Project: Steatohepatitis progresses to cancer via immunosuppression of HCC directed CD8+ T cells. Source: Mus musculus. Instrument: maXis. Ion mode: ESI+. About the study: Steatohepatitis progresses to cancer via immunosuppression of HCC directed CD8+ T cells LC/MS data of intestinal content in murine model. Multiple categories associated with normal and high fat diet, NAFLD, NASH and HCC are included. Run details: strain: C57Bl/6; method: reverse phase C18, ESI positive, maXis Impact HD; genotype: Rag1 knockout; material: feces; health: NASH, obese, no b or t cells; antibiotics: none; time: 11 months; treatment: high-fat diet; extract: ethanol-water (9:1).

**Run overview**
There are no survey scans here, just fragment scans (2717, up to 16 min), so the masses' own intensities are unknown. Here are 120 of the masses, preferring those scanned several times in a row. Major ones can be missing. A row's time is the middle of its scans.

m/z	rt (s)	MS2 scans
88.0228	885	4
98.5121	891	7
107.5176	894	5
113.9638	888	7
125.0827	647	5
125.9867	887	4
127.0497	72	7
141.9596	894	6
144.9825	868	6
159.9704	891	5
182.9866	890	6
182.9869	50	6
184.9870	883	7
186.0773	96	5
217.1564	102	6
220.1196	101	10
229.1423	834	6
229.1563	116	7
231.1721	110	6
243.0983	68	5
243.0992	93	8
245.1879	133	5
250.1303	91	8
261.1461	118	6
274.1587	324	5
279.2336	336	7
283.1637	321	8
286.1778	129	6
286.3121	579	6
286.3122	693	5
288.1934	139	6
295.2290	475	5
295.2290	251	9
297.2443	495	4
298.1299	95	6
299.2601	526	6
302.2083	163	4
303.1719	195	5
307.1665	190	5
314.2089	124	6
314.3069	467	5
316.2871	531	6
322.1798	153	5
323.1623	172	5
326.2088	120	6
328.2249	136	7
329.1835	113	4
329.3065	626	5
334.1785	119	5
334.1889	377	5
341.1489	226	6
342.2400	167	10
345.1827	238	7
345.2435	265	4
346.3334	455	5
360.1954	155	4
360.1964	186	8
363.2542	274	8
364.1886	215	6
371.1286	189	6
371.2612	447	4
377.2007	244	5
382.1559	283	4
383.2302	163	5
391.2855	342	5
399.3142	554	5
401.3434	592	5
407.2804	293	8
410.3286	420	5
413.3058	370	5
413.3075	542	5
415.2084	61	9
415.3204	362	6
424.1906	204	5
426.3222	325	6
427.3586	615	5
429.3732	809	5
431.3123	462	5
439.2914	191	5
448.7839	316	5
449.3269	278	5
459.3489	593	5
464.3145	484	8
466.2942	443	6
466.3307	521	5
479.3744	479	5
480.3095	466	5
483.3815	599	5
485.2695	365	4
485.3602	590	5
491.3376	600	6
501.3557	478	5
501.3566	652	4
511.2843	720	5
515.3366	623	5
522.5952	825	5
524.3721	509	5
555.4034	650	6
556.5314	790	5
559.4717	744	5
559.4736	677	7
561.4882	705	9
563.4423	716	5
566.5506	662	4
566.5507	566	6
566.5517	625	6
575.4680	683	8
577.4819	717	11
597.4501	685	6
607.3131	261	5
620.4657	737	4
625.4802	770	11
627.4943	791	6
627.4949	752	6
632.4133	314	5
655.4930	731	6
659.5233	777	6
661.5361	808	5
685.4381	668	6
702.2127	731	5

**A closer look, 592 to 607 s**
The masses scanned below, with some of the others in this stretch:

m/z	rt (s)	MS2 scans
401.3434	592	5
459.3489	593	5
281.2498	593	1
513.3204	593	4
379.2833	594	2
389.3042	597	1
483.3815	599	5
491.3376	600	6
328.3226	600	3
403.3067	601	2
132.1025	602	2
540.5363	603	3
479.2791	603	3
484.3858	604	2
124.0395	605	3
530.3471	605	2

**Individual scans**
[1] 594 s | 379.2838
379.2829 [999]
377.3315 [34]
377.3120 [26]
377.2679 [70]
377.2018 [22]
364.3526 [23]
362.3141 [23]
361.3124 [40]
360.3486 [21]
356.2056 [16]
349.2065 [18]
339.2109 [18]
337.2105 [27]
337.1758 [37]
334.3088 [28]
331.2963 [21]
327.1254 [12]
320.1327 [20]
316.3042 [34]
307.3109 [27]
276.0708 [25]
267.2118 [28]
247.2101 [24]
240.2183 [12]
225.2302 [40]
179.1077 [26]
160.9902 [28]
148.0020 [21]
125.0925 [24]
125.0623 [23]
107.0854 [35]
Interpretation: Ion formula probably C21H40NaO4+. This scan alone may not settle the call.

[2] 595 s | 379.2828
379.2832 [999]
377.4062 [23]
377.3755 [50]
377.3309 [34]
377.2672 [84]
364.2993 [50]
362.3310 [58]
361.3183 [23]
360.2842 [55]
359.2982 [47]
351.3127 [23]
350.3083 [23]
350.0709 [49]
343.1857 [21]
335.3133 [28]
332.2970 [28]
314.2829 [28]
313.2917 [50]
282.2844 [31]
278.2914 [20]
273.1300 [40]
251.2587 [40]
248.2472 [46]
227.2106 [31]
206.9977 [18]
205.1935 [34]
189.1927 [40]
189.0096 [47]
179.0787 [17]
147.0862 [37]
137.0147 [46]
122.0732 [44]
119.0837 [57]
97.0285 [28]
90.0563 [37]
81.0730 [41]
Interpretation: Ion formula probably C21H40NaO4+. This scan alone may not settle the call.

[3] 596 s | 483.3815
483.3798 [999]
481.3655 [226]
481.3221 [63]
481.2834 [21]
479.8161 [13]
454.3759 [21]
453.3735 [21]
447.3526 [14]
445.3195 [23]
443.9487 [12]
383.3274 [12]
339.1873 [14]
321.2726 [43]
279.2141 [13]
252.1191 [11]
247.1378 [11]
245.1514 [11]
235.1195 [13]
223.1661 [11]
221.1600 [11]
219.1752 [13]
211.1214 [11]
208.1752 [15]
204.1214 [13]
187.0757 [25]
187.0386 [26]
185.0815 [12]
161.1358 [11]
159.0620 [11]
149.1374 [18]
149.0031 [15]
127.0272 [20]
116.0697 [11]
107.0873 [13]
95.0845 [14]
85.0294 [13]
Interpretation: Composition C30H52NaO3+; not identified further. This scan alone may not settle the call.

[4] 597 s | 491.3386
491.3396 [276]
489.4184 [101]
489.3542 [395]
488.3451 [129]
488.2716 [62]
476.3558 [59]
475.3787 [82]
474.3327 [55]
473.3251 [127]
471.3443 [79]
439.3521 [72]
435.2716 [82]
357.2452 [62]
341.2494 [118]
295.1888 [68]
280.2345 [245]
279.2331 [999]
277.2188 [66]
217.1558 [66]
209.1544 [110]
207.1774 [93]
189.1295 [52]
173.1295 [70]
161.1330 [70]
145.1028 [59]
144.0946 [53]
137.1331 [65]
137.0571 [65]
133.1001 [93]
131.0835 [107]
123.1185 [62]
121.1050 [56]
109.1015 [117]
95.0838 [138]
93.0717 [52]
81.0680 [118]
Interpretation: Mass differences fit H2O to 473.3251. By mass alone: 161.1330 C12H17+, 137.1331 C10H17+, 123.1185 C9H15+, 109.1015 C8H13+. No formula scored well. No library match.

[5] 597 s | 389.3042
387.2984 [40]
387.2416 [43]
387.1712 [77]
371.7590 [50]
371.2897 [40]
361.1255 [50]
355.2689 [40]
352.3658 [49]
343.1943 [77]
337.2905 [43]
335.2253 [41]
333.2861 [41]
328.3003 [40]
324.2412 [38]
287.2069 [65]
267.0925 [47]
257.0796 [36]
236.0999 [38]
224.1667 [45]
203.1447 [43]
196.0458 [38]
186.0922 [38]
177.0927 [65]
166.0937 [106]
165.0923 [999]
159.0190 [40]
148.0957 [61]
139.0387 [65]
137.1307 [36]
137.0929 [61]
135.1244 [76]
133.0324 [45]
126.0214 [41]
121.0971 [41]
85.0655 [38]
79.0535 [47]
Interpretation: Ion formula probably C25H41O3+.
Candidates for C25H40O3 [M+H]+, with the chance of each: 0.21 CC(=O)C(C)CCCC(C)CCCC1(C)CCc2c(C)c(O)c(C)c(C)c2O1; 0.79 none of these
Peak formulas, by exact mass: m/z 79.0535 C6H7+; m/z 139.0387 C7H7O3+; m/z 165.0923 C10H13O2+; m/z 177.0927 C11H13O2+; m/z 203.1447 C14H19O+

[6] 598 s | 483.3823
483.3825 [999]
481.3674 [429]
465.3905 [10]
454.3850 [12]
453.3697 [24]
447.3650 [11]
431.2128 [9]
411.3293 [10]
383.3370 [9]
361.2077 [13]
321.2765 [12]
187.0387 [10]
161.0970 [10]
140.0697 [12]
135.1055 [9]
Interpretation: Composition C30H52NaO3+; not identified further. This scan alone may not settle the call.

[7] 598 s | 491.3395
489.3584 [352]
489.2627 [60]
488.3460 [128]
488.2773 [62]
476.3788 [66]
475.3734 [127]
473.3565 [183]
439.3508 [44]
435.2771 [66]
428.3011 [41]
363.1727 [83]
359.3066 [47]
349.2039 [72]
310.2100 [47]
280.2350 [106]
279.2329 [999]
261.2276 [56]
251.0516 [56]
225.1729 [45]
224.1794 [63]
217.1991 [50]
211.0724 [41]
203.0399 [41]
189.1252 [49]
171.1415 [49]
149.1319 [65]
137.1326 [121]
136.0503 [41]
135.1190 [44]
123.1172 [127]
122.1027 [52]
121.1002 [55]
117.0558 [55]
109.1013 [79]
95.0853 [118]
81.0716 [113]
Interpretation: By mass alone: 123.1172 C9H15+, 81.0716 C6H9+. No formula scored well. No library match.

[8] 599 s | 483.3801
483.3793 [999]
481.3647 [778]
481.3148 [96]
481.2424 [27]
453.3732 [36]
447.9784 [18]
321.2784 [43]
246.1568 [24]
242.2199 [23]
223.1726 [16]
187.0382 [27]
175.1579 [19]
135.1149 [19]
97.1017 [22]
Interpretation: Composition C30H52NaO3+; not identified further. This scan alone may not settle the call.

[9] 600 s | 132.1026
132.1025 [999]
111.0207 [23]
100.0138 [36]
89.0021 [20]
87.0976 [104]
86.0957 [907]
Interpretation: [M+H]+ of C6H13NO2; a weak lead is Leucine, CC(C)CC(N)C(=O)O or something close to it. Class: Carboxylic acids and derivatives.
Peak formulas, by exact mass: m/z 86.0957 C5H12N+; m/z 132.1025 C6H14NO2+ (precursor)

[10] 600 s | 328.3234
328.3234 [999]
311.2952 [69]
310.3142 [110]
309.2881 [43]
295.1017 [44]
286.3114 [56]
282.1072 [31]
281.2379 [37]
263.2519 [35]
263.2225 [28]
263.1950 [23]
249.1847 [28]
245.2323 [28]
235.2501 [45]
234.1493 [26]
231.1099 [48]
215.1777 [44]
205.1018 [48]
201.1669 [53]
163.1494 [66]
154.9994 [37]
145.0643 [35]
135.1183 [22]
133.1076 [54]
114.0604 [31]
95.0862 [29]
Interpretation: Ion formula probably C20H42NO2+.

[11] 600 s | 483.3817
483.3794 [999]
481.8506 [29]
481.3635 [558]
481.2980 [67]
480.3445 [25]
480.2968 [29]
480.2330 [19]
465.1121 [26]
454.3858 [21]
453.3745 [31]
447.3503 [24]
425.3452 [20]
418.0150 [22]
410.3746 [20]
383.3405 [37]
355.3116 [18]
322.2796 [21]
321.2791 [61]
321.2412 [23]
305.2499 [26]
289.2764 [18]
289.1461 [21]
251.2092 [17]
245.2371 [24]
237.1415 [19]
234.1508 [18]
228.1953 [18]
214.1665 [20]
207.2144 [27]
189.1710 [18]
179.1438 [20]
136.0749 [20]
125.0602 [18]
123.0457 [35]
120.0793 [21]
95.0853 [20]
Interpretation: Composition C30H52NaO3+; not identified further. This scan alone may not settle the call.

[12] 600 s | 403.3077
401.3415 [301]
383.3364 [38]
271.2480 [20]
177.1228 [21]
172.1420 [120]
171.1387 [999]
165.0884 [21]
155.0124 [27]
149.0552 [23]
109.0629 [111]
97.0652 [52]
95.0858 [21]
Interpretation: Tentatively Triethylene glycol bis(2-ethylhexanoate), CCCCC(CC)C(=O)OCCOCCOCCOC(=O)C(CC)CCCC (C22H42O6, [M+H]+).
Candidates for C22H42O6 [M+H]+, with the chance of each: 0.63 Triethylene glycol bis(2-ethylhexanoate), CCCCC(CC)C(=O)OCCOCCOCCOC(=O)C(CC)CCCC; 0.37 none of these
Peak formulas, by exact mass: m/z 97.0652 C6H9O+; m/z 171.1387 C10H19O2+

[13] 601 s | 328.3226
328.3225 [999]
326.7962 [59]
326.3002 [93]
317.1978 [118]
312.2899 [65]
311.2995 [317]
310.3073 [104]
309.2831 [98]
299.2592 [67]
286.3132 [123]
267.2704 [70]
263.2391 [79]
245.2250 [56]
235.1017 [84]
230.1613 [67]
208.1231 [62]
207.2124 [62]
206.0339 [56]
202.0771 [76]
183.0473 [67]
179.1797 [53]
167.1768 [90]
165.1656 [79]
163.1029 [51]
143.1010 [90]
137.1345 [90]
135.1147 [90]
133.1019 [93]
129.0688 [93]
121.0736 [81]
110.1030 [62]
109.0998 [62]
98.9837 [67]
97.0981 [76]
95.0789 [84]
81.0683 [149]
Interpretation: Ion formula probably C20H42NO2+.

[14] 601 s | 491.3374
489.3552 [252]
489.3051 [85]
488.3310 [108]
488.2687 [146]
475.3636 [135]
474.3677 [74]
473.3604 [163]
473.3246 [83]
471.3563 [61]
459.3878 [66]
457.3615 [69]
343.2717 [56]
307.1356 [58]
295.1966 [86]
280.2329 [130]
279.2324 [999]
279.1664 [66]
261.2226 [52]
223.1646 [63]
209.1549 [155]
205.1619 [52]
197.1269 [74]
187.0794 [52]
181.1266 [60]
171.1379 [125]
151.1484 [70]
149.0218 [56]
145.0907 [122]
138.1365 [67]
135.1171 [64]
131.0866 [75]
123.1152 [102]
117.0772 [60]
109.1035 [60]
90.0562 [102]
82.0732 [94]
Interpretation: By mass alone: 151.1484 C11H19+, 135.1171 C10H15+, 90.0562 C3H8NO2+. No formula scored well. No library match.

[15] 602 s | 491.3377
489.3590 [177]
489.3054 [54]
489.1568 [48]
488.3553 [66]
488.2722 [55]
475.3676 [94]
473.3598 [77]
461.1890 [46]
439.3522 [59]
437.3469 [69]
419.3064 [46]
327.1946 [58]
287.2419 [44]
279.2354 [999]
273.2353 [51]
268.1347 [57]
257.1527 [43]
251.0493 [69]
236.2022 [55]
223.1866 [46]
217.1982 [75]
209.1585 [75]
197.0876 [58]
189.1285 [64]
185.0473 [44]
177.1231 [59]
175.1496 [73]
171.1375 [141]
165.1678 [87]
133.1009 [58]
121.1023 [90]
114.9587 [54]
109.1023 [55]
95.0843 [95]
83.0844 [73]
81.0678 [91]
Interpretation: By mass alone: 121.1023 C9H13+, 109.1023 C8H13+, 83.0844 C6H11+. No formula scored well. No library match.

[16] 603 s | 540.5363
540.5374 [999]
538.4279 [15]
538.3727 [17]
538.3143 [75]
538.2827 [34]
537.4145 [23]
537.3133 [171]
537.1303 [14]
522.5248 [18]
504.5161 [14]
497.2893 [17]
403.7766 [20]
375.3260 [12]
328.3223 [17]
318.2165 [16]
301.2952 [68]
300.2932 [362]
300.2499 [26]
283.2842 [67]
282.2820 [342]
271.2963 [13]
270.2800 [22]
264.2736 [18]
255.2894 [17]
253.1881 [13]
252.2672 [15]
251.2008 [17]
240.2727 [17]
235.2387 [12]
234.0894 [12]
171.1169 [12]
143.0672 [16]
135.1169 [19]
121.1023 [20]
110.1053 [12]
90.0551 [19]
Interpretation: Ion formula probably C34H70NO3+. This scan alone may not settle the call.

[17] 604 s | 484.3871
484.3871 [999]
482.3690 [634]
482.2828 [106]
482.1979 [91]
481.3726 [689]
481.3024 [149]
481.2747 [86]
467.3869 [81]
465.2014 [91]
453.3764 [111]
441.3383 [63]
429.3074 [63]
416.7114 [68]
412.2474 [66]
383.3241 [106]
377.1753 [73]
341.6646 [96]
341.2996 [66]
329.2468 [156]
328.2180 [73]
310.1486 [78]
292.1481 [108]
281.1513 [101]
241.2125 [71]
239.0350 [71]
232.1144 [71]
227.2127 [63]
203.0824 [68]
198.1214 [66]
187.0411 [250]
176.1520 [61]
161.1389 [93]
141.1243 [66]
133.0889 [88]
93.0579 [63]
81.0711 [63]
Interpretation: Ion formula probably C30H52NaO3+. The selected precursor is its M+1 isotope peak.

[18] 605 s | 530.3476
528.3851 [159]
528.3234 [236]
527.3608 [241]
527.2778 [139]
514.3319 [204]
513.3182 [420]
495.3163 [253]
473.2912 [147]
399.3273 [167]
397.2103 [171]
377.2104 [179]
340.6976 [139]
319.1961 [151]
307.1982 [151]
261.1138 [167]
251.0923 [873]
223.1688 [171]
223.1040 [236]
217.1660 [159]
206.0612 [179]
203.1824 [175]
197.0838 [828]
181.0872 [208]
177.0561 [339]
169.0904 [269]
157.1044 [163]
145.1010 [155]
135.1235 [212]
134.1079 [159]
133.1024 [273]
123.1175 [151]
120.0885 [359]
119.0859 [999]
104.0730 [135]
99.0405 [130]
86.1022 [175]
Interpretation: Mass differences fit NH3 to 513.3182. By mass alone: 123.1175 C9H15+, 119.0859 C9H11+. No formula scored well. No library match.

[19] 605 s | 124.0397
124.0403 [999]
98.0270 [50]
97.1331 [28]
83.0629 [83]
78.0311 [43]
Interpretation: Ion formula probably C6H6NO2+.

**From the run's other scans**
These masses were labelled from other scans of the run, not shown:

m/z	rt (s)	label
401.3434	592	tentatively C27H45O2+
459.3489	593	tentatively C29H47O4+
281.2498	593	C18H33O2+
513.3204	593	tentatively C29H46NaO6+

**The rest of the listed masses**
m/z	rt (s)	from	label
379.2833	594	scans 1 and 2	tentatively C21H40NaO4+
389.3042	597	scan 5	tentatively C25H41O3+
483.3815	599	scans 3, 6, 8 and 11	probably C30H52NaO3+
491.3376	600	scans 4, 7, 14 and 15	no label
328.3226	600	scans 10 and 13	tentatively C20H42NO2+
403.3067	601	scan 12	tentatively Triethylene glycol bis(2-ethylhexanoate), C22H42O6 [M+H]+, usually a lab contaminant
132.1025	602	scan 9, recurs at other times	tentatively Leucine or an isomer, C6H13NO2 [M+H]+ (perhaps background, or a peak's tail)
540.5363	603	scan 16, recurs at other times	tentatively C34H70NO3+ (perhaps background, or a peak's tail)
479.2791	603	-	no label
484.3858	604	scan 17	perhaps an isotope peak of C30H52NaO3+
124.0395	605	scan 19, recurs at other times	tentatively C6H6NO2+ (perhaps background, or a peak's tail)
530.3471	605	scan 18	no label